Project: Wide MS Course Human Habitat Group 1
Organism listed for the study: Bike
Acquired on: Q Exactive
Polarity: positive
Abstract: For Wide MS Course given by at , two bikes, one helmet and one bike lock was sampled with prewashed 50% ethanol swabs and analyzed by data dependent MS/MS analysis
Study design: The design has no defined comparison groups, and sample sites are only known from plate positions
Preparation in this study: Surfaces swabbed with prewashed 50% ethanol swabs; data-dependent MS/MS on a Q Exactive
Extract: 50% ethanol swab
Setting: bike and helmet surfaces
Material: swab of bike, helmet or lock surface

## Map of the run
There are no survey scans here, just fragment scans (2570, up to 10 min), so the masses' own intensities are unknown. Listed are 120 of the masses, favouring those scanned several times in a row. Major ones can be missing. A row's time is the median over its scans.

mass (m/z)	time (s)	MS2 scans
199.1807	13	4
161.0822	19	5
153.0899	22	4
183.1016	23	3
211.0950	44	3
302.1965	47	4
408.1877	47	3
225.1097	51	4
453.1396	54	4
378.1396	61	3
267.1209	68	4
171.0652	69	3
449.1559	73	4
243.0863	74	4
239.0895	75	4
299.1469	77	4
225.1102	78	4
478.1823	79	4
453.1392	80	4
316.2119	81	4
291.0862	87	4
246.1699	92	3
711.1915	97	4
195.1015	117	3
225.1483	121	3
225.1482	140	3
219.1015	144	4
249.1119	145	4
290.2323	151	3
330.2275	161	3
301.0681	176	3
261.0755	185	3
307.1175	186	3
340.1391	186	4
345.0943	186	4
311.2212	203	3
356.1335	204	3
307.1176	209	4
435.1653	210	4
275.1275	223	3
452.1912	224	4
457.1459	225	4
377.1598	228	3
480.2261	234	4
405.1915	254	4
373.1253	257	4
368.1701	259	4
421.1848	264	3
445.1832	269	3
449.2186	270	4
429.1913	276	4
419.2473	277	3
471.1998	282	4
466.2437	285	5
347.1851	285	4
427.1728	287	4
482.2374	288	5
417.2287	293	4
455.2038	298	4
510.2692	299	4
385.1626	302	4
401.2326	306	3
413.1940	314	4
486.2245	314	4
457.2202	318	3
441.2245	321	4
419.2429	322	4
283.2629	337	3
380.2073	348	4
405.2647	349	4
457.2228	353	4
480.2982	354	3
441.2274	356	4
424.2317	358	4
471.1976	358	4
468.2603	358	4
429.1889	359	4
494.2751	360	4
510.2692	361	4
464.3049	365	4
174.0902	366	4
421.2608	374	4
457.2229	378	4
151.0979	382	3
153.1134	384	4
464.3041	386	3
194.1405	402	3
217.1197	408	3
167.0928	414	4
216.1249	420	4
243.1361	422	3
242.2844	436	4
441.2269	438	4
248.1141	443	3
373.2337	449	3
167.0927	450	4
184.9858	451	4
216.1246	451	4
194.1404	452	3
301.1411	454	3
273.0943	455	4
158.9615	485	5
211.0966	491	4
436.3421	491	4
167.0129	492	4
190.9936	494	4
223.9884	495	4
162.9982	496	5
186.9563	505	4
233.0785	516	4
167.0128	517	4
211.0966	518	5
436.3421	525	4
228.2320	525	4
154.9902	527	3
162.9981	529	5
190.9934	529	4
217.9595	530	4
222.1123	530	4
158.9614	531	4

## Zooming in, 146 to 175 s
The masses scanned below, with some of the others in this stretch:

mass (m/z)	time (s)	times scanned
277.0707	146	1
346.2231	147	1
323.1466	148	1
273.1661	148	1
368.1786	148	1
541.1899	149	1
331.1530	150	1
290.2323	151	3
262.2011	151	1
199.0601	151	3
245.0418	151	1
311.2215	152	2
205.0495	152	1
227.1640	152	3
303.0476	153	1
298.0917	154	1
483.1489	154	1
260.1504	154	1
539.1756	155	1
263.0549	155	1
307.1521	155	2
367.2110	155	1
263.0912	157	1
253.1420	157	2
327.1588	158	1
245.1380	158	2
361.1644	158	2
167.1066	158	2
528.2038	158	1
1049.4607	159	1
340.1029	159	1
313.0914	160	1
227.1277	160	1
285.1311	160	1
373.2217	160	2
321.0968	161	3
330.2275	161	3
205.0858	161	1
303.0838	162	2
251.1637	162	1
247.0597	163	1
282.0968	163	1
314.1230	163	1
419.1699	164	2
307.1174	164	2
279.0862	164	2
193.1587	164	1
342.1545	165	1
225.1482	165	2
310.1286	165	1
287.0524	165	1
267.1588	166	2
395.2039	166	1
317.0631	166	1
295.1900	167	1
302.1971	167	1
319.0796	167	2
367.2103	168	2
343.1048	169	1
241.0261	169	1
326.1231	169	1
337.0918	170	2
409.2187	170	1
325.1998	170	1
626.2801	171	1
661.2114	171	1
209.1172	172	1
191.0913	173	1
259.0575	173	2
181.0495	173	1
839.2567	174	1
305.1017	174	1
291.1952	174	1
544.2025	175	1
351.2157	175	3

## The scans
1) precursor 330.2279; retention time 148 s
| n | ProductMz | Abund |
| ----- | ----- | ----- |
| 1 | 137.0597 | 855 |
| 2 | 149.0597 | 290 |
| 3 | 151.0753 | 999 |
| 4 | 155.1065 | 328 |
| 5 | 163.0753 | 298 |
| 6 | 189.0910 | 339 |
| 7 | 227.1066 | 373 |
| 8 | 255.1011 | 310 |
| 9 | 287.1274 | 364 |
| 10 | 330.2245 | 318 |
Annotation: Best ion formula, uncertain: C17H32NO5+. Estimated probability 0.67.
Annotated peaks: 330.2245 C17H32NO5+ (precursor) | 163.0753 C10H11O2+ | 155.1065 C9H15O2+ | 151.0753 C9H11O2+ | 149.0597 C9H9O2+ | 137.0597 C8H9O2+

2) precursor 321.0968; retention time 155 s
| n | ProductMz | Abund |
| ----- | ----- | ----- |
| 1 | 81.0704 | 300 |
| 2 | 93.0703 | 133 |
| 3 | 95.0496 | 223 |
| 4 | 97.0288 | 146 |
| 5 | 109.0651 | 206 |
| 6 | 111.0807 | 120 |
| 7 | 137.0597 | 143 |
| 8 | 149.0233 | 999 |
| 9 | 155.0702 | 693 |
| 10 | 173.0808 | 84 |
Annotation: Best ion formula, uncertain: C16H17O7+. Estimated probability 0.65.
Annotated peaks: 173.0808 C8H13O4+ | 155.0702 C8H11O3+ | 137.0597 C8H9O2+ | 111.0807 C7H11O+ | 109.0651 C7H9O+ | 97.0288 C5H5O2+ | 95.0496 C6H7O+ | 93.0703 C7H9+ | 81.0704 C6H9+

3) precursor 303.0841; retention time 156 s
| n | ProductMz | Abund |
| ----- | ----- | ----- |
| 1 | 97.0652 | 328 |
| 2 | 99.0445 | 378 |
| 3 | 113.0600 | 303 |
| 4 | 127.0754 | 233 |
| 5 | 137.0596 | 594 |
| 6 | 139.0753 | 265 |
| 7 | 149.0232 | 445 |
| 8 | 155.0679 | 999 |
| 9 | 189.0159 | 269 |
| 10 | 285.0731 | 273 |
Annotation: Ranked ion formulas (unconfirmed): C14H16NaO6+ 0.59. The first would be C14H16O6 as [M+Na]+. If C14H16NaO6+: fragment formulas: 285.0731 C14H14NaO5+, 189.0159 C8H6NaO4+, 155.0679 C6H12NaO3+, 139.0753 C8H11O2+, 137.0596 C8H9O2+, 127.0754 C7H11O2+, 113.0600 C6H9O2+, 99.0445 C5H7O2+, 97.0652 C6H9O+. Losses from the precursor: H2O to 285.0731.

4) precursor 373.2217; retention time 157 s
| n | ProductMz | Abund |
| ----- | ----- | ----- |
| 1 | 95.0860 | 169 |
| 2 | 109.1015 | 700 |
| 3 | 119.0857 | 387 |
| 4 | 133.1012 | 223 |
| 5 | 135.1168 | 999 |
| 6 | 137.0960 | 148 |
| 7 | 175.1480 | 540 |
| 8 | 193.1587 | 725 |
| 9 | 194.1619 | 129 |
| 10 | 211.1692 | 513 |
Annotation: Likely formula C19H32O7 ([M+H]+, ion C19H33O7+). Estimated probability 0.98. Likely class: Fatty Acyls.
Annotated peaks: 211.1692 C13H23O2+ | 193.1587 C13H21O+ | 175.1480 C13H19+ | 137.0960 C9H13O+ | 135.1168 C10H15+ | 133.1012 C10H13+ | 119.0857 C9H11+ | 109.1015 C8H13+ | 95.0860 C7H11+
Structure candidates for C19H32O7 [M+H]+, most likely first: CC1=CC(=O)CC(C)(C)C1CCC(C)OC1OC(CO)C(O)C(O)C1O: 0.12 | not listed: 0.88

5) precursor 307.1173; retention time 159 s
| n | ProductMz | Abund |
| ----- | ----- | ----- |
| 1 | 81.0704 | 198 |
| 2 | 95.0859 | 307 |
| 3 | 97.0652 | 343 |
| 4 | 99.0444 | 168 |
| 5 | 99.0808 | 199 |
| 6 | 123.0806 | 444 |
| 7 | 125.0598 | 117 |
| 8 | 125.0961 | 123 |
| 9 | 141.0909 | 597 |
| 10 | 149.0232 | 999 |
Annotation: Ion formula C16H19O6+; adduct and structure open. Estimated probability 0.94. Likely class: Benzene and substituted derivatives.
Annotated peaks: 141.0909 C8H13O2+ | 125.0598 C7H9O2+ | 99.0808 C6H11O+ | 99.0444 C5H7O2+ | 97.0652 C6H9O+ | 95.0859 C7H11+ | 81.0704 C6H9+

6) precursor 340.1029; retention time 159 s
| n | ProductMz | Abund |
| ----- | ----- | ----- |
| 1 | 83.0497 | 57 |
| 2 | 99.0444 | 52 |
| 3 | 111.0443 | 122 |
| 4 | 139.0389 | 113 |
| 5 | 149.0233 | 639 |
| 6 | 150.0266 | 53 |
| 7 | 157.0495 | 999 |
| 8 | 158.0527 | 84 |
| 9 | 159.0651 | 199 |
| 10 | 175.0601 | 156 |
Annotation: Best ion formula, uncertain: C15H18NO8+. Estimated probability 0.67.
Annotated peaks: 175.0601 C7H11O5+ | 159.0651 C7H11O4+ | 157.0495 C7H9O4+ | 139.0389 C7H7O3+ | 111.0443 C6H7O2+ | 99.0444 C5H7O2+ | 83.0497 C5H7O+

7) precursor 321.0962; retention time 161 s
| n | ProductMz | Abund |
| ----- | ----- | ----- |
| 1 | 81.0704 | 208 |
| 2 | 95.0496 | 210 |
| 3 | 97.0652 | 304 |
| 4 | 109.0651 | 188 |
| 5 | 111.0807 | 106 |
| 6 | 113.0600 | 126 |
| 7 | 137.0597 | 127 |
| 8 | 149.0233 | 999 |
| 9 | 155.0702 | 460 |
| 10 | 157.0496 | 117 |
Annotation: Best ion formula, uncertain: C16H17O7+. Estimated probability 0.65.
Annotated peaks: 157.0496 C7H9O4+ | 155.0702 C8H11O3+ | 137.0597 C8H9O2+ | 113.0600 C6H9O2+ | 111.0807 C7H11O+ | 109.0651 C7H9O+ | 97.0652 C6H9O+ | 95.0496 C6H7O+ | 81.0704 C6H9+

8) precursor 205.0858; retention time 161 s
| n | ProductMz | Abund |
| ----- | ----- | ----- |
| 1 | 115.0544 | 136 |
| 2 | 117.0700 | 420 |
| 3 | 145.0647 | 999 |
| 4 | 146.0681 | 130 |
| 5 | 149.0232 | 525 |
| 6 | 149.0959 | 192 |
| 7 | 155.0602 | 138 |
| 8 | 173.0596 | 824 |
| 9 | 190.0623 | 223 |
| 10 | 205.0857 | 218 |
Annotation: Ion formula C12H13O3+; adduct and structure open. Estimated probability 1.00.
Annotated peaks: 205.0857 C12H13O3+ (precursor) | 190.0623 C11H10O3+• | 173.0596 C11H9O2+ (loss of CH4O) | 149.0959 C10H13O+ (loss of C2O2) | 145.0647 C10H9O+ (loss of C2H4O2) | 117.0700 C9H9+ (loss of C3H4O3) | 115.0544 C9H7+ (loss of C3H6O3)

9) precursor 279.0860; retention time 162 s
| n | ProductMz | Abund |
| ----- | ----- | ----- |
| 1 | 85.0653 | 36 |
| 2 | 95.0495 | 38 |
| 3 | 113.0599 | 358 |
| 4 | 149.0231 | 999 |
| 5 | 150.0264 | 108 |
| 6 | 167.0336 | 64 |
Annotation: Best ion formula, uncertain: C14H15O6+. Estimated probability 0.58.
Annotated peaks: 167.0336 C8H7O4+ | 113.0599 C6H9O2+

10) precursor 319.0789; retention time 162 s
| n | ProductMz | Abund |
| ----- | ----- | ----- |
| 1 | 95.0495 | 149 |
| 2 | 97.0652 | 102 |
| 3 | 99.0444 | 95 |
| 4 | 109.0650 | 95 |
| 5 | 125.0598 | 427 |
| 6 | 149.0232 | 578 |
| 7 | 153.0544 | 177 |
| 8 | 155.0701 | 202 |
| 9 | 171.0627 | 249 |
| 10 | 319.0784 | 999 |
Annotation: Best ion formula, uncertain: C14H16NaO7+. Estimated probability 0.59.
Annotated peaks: 319.0784 C14H16NaO7+ (precursor) | 171.0627 C6H12NaO4+ | 155.0701 C8H11O3+ | 153.0544 C8H9O3+ | 125.0598 C7H9O2+ | 109.0650 C7H9O+ | 99.0444 C5H7O2+ | 97.0652 C6H9O+ | 95.0495 C6H7O+

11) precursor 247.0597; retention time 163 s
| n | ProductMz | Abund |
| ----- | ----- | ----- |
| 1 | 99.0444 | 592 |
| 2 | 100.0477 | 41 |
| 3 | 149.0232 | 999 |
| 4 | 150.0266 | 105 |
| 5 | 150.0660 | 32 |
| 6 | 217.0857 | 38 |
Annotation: Best ion formula, uncertain: C13H11O5+. Estimated probability 0.81.
Annotated peaks: 99.0444 C5H7O2+

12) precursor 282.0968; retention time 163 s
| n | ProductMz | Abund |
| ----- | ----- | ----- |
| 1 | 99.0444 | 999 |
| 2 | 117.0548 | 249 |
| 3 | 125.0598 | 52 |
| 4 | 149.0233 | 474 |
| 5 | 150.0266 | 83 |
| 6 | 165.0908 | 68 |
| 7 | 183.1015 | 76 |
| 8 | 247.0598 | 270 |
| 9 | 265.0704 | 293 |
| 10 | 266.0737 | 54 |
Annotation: Best ion formula, uncertain: C13H16NO6+. Estimated probability 0.63.
Annotated peaks: 265.0704 C13H13O6+ (loss of NH3) | 247.0598 C13H11O5+ (loss of H2O + NH3) | 183.1015 C10H15O3+ (loss of C3HNO3) | 165.0908 C10H13O2+ | 125.0598 C7H9O2+ | 117.0548 C5H9O3+ | 99.0444 C5H7O2+

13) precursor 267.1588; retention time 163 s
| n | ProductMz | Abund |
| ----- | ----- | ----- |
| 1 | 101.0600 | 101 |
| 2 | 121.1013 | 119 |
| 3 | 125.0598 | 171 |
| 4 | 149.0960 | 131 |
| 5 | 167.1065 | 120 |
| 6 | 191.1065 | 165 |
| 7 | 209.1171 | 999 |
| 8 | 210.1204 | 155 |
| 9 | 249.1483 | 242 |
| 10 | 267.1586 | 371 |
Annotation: Ion formula C15H23O4+; adduct and structure open. Estimated probability 1.00.
Annotated peaks: 267.1586 C15H23O4+ (precursor) | 249.1483 C15H21O3+ (loss of H2O) | 209.1171 C12H17O3+ (loss of C3H6O) | 191.1065 C12H15O2+ (loss of C3H8O2) | 167.1065 C10H15O2+ | 149.0960 C10H13O+ | 125.0598 C7H9O2+ | 121.1013 C9H13+ | 101.0600 C5H9O2+

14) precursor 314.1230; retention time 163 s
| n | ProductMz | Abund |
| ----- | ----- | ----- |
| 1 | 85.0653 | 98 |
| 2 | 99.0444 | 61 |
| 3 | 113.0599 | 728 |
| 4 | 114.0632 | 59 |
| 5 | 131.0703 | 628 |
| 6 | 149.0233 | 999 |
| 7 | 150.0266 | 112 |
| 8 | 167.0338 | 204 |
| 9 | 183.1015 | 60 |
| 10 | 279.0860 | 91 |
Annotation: Best ion formula, uncertain: C14H20NO7+. Estimated probability 0.83.
Annotated peaks: 279.0860 C14H15O6+ (loss of H2O + NH3) | 183.1015 C10H15O3+ | 167.0338 C8H7O4+ | 131.0703 C6H11O3+ | 113.0599 C6H9O2+ | 99.0444 C5H7O2+ | 85.0653 C5H9O+

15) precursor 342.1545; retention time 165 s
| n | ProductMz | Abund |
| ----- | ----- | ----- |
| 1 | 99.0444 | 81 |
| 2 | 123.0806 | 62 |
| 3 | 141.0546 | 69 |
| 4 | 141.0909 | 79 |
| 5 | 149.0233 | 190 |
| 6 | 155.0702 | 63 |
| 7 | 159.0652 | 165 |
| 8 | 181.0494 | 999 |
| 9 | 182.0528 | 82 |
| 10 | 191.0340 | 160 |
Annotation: Likely formula C16H20O7 ([M+NH4]+, ion C16H24NO7+). Estimated probability 0.84.
Annotated peaks: 181.0494 C9H9O4+ | 159.0652 C7H11O4+ | 155.0702 C8H11O3+ | 141.0909 C8H13O2+ | 141.0546 C7H9O3+ | 99.0444 C5H7O2+

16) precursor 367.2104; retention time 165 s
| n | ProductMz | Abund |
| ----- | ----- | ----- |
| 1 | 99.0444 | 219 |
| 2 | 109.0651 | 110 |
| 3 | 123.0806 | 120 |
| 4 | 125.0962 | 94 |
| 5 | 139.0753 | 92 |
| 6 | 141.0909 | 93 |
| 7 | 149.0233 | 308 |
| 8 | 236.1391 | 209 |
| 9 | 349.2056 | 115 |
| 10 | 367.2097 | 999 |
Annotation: Best ion formula, uncertain: C18H32NaO6+. Estimated probability 0.59.
Annotated peaks: 367.2097 C18H32NaO6+ (precursor) | 141.0909 C8H13O2+ | 139.0753 C8H11O2+ | 109.0651 C7H9O+ | 99.0444 C5H7O2+

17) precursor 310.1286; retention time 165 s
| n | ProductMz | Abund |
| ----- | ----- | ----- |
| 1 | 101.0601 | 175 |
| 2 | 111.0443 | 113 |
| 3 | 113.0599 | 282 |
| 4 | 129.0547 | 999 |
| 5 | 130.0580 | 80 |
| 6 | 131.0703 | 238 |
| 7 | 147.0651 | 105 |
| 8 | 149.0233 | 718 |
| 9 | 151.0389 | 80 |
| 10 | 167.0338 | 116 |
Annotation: Likely formula C15H16O6 ([M+NH4]+, ion C15H20NO6+). Estimated probability 0.84.
Annotated peaks: 167.0338 C8H7O4+ | 151.0389 C8H7O3+ | 147.0651 C6H11O4+ | 131.0703 C6H11O3+ | 129.0547 C6H9O3+ | 113.0599 C6H9O2+ | 111.0443 C6H7O2+ | 101.0601 C5H9O2+
Structure candidates for C15H16O6 [M+NH4]+, most likely first: 6-[4-[(E)-2-carboxyethenyl]phenoxy]-6-oxohexanoic acid, O=C(O)C=Cc1ccc(OC(=O)CCCCC(=O)O)cc1: 0.19 | not listed: 0.81

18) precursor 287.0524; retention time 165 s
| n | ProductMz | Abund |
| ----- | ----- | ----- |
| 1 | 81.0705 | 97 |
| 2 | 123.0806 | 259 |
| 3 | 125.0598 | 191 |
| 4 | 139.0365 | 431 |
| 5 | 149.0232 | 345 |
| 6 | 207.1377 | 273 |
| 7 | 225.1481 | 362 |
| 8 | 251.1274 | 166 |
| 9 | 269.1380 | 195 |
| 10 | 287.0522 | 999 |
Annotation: Best ion formula, uncertain: C13H12NaO6+.

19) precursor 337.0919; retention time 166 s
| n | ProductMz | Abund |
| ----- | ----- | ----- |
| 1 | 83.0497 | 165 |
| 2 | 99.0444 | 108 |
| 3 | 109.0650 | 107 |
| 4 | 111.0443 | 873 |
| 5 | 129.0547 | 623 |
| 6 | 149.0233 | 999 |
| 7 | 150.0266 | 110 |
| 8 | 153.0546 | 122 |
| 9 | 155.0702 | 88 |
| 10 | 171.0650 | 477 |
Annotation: Best ion formula, uncertain: C16H17O8+. This ion alone may not settle the call. Estimated probability 0.68.
Annotated peaks: 171.0650 C8H11O4+ | 155.0702 C8H11O3+ | 153.0546 C8H9O3+ | 129.0547 C6H9O3+ | 111.0443 C6H7O2+ | 109.0650 C7H9O+ | 99.0444 C5H7O2+ | 83.0497 C5H7O+

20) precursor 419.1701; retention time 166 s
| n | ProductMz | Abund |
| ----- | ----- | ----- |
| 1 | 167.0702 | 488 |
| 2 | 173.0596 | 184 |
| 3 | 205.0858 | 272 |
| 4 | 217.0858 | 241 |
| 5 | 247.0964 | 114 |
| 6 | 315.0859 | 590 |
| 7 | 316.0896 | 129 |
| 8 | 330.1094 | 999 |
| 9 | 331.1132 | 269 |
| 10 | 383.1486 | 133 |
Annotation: [M+H]+ of C22H26O8; probably syringaresinol, COc1cc(C2OCC3C(c4cc(OC)c(O)c(OC)c4)OCC23)cc(OC)c1O or a near isomer. Estimated probability 0.79.
Annotated peaks: 383.1486 C22H23O6+ (loss of 2 H2O) | 330.1094 C18H18O6+• | 315.0859 C17H15O6+ | 247.0964 C14H15O4+ | 217.0858 C13H13O3+ | 205.0858 C12H13O3+ | 173.0596 C11H9O2+ | 167.0702 C9H11O3+
Structure candidates for C22H26O8 [M+H]+, most likely first: syringaresinol, COc1cc(C2OCC3C(c4cc(OC)c(O)c(OC)c4)OCC23)cc(OC)c1O: 0.46 | not listed: 0.54

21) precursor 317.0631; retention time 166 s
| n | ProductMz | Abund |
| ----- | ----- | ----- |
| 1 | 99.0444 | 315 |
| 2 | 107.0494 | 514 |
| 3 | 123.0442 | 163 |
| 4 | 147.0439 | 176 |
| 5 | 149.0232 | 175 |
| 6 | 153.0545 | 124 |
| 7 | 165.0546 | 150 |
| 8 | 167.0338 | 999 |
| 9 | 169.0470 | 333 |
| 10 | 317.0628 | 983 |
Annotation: Ranked ion formulas (unconfirmed): C14H14NaO7+ 0.35. Low-mass fragments fit 153.0545 C8H9O3+, 123.0442 C7H7O2+, 107.0494 C7H7O+, 99.0444 C5H7O2+.

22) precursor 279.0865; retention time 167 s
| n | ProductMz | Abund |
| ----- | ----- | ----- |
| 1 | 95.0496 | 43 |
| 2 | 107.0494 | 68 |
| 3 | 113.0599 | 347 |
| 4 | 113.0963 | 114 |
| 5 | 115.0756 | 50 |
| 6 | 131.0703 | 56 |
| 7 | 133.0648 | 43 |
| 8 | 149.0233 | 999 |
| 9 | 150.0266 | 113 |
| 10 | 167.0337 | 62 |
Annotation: Best ion formula, uncertain: C14H15O6+. Estimated probability 0.58.
Annotated peaks: 167.0337 C8H7O4+ | 133.0648 C9H9O+ | 131.0703 C6H11O3+ | 115.0756 C6H11O2+ | 113.0599 C6H9O2+ | 107.0494 C7H7O+ | 95.0496 C6H7O+

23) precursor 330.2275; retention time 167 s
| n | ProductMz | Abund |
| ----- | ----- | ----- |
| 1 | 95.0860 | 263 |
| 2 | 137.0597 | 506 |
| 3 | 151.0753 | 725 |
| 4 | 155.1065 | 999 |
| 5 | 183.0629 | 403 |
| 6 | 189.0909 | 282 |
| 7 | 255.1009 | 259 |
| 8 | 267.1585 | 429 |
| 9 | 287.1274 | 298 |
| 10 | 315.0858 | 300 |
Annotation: Likely formula C17H28O5 ([M+NH4]+, ion C17H32NO5+). This scan alone may not settle the call. Estimated probability 0.74.
Annotated peaks: 267.1585 C15H23O4+ | 155.1065 C9H15O2+ | 151.0753 C9H11O2+ | 137.0597 C8H9O2+ | 95.0860 C7H11+

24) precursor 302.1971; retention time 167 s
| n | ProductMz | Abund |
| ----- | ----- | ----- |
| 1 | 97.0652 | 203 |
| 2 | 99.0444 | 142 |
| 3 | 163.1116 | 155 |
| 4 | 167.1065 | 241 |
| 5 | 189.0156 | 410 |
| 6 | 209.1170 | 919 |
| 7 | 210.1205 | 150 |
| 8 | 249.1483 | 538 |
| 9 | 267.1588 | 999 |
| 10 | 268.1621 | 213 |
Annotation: Likely formula C15H24O5 ([M+NH4]+, ion C15H28NO5+). Estimated probability 0.96.
Annotated peaks: 267.1588 C15H23O4+ (loss of H2O + NH3) | 249.1483 C15H21O3+ (loss of 2 H2O + NH3) | 209.1170 C12H17O3+ | 167.1065 C10H15O2+ | 163.1116 C11H15O+ | 99.0444 C5H7O2+ | 97.0652 C6H9O+

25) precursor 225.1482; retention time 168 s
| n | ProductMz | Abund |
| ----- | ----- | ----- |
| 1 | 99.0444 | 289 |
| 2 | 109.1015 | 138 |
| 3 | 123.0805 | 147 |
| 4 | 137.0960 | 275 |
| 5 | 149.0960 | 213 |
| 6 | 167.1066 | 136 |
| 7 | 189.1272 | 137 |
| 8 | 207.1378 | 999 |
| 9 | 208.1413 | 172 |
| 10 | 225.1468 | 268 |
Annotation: Ion formula C13H21O3+; adduct and structure open. Estimated probability 1.00.
Annotated peaks: 225.1468 C13H21O3+ (precursor) | 207.1378 C13H19O2+ (loss of H2O) | 189.1272 C13H17O+ (loss of 2 H2O) | 167.1066 C10H15O2+ (loss of C3H6O) | 149.0960 C10H13O+ (loss of C3H8O2) | 137.0960 C9H13O+ (loss of C4H8O2) | 109.1015 C8H13+ | 99.0444 C5H7O2+

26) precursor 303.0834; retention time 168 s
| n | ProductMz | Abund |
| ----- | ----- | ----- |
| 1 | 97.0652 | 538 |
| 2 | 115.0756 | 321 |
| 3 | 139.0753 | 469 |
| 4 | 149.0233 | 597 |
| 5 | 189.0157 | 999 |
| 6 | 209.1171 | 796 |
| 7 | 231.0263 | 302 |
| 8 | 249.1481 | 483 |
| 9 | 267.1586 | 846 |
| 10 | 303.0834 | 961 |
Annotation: Best ion formula, uncertain: C14H16NaO6+. Estimated probability 0.84.
Annotated peaks: 303.0834 C14H16NaO6+ (precursor) | 231.0263 C10H8NaO5+ (loss of C4H8O) | 189.0157 C8H6NaO4+ | 139.0753 C8H11O2+ | 115.0756 C6H11O2+ | 97.0652 C6H9O+

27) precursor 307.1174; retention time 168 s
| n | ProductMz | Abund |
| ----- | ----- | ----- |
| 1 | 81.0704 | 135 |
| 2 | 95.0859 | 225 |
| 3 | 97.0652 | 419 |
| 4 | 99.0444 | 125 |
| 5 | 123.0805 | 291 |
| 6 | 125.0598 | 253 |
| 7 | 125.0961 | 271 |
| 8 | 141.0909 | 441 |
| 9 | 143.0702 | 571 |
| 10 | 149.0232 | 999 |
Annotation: Appears at about the same time as scan 15, and together they fit one molecule, C16H20O7, as [M+NH4]+ there and [M+H-H2O]+ here. The ion is then C16H19O6+.
Annotated peaks: 143.0702 C7H11O3+ | 141.0909 C8H13O2+ | 125.0598 C7H9O2+ | 99.0444 C5H7O2+ | 97.0652 C6H9O+ | 95.0859 C7H11+ | 81.0704 C6H9+

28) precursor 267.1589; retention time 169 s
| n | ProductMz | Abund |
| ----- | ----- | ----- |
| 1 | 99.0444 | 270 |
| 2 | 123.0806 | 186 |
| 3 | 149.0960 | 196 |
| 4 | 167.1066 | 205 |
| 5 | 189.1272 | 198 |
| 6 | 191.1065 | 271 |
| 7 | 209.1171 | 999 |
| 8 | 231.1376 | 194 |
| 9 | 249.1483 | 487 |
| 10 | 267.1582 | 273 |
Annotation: Ion formula C15H23O4+; adduct and structure open. Estimated probability 1.00.
Annotated peaks: 267.1582 C15H23O4+ (precursor) | 249.1483 C15H21O3+ (loss of H2O) | 231.1376 C15H19O2+ (loss of 2 H2O) | 209.1171 C12H17O3+ (loss of C3H6O) | 191.1065 C12H15O2+ (loss of C3H8O2) | 189.1272 C13H17O+ (loss of C2H6O3) | 167.1066 C10H15O2+ | 149.0960 C10H13O+ | 99.0444 C5H7O2+

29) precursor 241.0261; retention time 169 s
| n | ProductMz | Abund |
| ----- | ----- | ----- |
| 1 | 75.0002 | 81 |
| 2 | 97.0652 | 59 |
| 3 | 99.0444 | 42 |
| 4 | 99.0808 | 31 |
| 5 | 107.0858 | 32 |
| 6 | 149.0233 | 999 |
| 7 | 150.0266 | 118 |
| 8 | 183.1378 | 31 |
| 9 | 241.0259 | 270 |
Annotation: Best ion formula, uncertain: C12H10KO3+. Estimated probability 0.69.
Annotated peaks: 241.0259 C12H10KO3+ (precursor) | 99.0444 C5H7O2+

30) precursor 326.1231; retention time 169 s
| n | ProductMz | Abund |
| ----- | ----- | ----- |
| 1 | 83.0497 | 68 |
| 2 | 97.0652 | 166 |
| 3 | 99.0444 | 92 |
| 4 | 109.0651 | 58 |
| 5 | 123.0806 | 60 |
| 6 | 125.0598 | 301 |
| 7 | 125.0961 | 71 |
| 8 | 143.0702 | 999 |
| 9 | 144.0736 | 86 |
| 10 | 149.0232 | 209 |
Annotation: Best ion formula, uncertain: C15H20NO7+. Estimated probability 0.84.
Annotated peaks: 143.0702 C7H11O3+ | 125.0598 C7H9O2+ | 109.0651 C7H9O+ | 99.0444 C5H7O2+ | 97.0652 C6H9O+ | 83.0497 C5H7O+

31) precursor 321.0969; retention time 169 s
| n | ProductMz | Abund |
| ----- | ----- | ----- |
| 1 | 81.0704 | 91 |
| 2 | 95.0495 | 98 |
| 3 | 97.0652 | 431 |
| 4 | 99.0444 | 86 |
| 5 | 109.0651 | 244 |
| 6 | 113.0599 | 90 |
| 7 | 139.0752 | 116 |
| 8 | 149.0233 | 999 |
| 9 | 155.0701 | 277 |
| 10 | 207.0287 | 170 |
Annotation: Best ion formula, uncertain: C16H17O7+. Estimated probability 0.65.
Annotated peaks: 207.0287 C10H7O5+ | 155.0701 C8H11O3+ | 139.0752 C8H11O2+ | 113.0599 C6H9O2+ | 109.0651 C7H9O+ | 99.0444 C5H7O2+ | 97.0652 C6H9O+ | 95.0495 C6H7O+ | 81.0704 C6H9+

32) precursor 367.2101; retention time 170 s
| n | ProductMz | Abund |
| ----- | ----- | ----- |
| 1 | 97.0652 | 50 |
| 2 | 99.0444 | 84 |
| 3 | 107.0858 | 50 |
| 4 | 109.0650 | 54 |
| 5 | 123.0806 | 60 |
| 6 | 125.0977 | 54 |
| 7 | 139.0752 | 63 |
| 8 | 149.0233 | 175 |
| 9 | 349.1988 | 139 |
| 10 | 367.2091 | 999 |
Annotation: Losses from the precursor: H2O to 349.1988. Low-mass fragments fit 109.0650 C7H9O+, 107.0858 C8H11+, 99.0444 C5H7O2+, 97.0652 C6H9O+.

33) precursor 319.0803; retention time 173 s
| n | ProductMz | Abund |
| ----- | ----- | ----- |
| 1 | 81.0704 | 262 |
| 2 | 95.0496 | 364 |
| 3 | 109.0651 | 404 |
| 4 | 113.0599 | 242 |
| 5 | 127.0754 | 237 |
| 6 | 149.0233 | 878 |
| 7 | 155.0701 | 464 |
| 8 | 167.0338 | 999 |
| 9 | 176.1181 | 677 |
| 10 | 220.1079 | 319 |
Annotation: Best ion formula, uncertain: C16H15O7+. Estimated probability 0.81.
Annotated peaks: 167.0338 C8H7O4+ | 155.0701 C8H11O3+ | 113.0599 C6H9O2+ | 109.0651 C7H9O+ | 95.0496 C6H7O+ | 81.0704 C6H9+

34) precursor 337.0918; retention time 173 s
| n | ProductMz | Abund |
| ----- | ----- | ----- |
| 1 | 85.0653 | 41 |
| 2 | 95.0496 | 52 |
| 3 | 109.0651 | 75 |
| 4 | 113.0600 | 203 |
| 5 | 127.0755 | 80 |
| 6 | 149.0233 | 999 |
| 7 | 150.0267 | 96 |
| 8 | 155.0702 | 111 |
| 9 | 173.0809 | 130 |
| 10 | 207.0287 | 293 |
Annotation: Best ion formula, uncertain: C16H17O8+. This ion alone may not settle the call. Estimated probability 0.79.
Annotated peaks: 207.0287 C10H7O5+ | 173.0809 C8H13O4+ | 155.0702 C8H11O3+ | 127.0755 C7H11O2+ | 113.0600 C6H9O2+ | 109.0651 C7H9O+ | 95.0496 C6H7O+ | 85.0653 C5H9O+

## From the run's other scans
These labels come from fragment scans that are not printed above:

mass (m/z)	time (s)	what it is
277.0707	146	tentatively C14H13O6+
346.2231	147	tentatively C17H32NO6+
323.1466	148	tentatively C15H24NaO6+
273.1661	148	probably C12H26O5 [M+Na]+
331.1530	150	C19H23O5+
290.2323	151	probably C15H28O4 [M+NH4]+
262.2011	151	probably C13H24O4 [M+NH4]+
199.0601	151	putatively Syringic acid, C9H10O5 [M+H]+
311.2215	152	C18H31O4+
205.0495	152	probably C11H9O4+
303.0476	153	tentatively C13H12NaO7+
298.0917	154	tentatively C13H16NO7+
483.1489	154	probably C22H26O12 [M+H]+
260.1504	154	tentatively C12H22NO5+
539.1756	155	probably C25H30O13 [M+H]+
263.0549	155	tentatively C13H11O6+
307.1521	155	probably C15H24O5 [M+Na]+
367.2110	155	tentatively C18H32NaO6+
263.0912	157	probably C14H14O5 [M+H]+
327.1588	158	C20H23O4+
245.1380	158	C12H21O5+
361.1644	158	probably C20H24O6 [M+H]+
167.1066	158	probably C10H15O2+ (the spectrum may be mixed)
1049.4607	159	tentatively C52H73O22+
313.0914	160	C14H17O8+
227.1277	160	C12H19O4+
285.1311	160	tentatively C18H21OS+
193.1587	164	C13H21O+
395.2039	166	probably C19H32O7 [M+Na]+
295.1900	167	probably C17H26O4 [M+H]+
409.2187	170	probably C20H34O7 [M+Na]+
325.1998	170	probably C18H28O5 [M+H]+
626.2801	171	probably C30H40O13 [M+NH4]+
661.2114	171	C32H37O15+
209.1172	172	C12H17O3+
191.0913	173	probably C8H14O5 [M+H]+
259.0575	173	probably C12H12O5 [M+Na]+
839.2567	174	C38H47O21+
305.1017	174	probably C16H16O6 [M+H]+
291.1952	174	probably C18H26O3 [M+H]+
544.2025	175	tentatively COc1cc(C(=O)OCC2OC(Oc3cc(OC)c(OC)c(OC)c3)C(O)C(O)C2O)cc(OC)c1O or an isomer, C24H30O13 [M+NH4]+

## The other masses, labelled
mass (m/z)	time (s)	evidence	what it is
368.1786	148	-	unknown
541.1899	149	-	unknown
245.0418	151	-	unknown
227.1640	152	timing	probably [M+H-H2O]+ of the molecule that gives 262.2011 (C13H24O4)
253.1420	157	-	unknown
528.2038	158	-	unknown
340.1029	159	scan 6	tentatively C15H18NO8+
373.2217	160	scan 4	probably C19H32O7 [M+H]+
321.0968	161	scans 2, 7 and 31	tentatively C16H17O7+
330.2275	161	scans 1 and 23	probably C17H28O5 [M+NH4]+
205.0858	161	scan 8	C12H13O3+
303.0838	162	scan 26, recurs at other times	tentatively C14H16NaO6+ (perhaps background, or a peak's tail)
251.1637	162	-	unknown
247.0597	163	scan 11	tentatively C13H11O5+
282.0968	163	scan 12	tentatively C13H16NO6+
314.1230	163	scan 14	tentatively C14H20NO7+
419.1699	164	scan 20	likely syringaresinol or an isomer, C22H26O8 [M+H]+
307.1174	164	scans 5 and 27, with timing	probably [M+H-H2O]+ of the molecule that gives 342.1545 (C16H20O7)
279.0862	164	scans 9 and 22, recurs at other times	tentatively C14H15O6+ (perhaps background, or a peak's tail)
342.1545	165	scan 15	probably C16H20O7 [M+NH4]+
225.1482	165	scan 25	C13H21O3+
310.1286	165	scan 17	probably C15H16O6 [M+NH4]+
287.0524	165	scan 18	tentatively C13H12NaO6+
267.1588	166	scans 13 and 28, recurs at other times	C15H23O4+ (perhaps background, or a peak's tail)
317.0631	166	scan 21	unknown
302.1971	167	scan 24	probably C15H24O5 [M+NH4]+
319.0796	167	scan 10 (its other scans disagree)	tentatively C14H16NaO7+
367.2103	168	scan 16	tentatively C18H32NaO6+
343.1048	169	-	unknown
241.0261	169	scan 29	tentatively C12H10KO3+
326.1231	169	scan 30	tentatively C15H20NO7+
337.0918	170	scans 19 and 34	tentatively C16H17O8+
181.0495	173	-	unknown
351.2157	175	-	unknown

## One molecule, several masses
- At 151 s, 2 masses probably come from one molecule, C13H24O4: 262.2011 [M+NH4]+ and 227.1640 [M+H-H2O]+.
- At 165 s, 2 masses probably come from one molecule, C16H20O7: 342.1545 [M+NH4]+ and 307.1174 [M+H-H2O]+.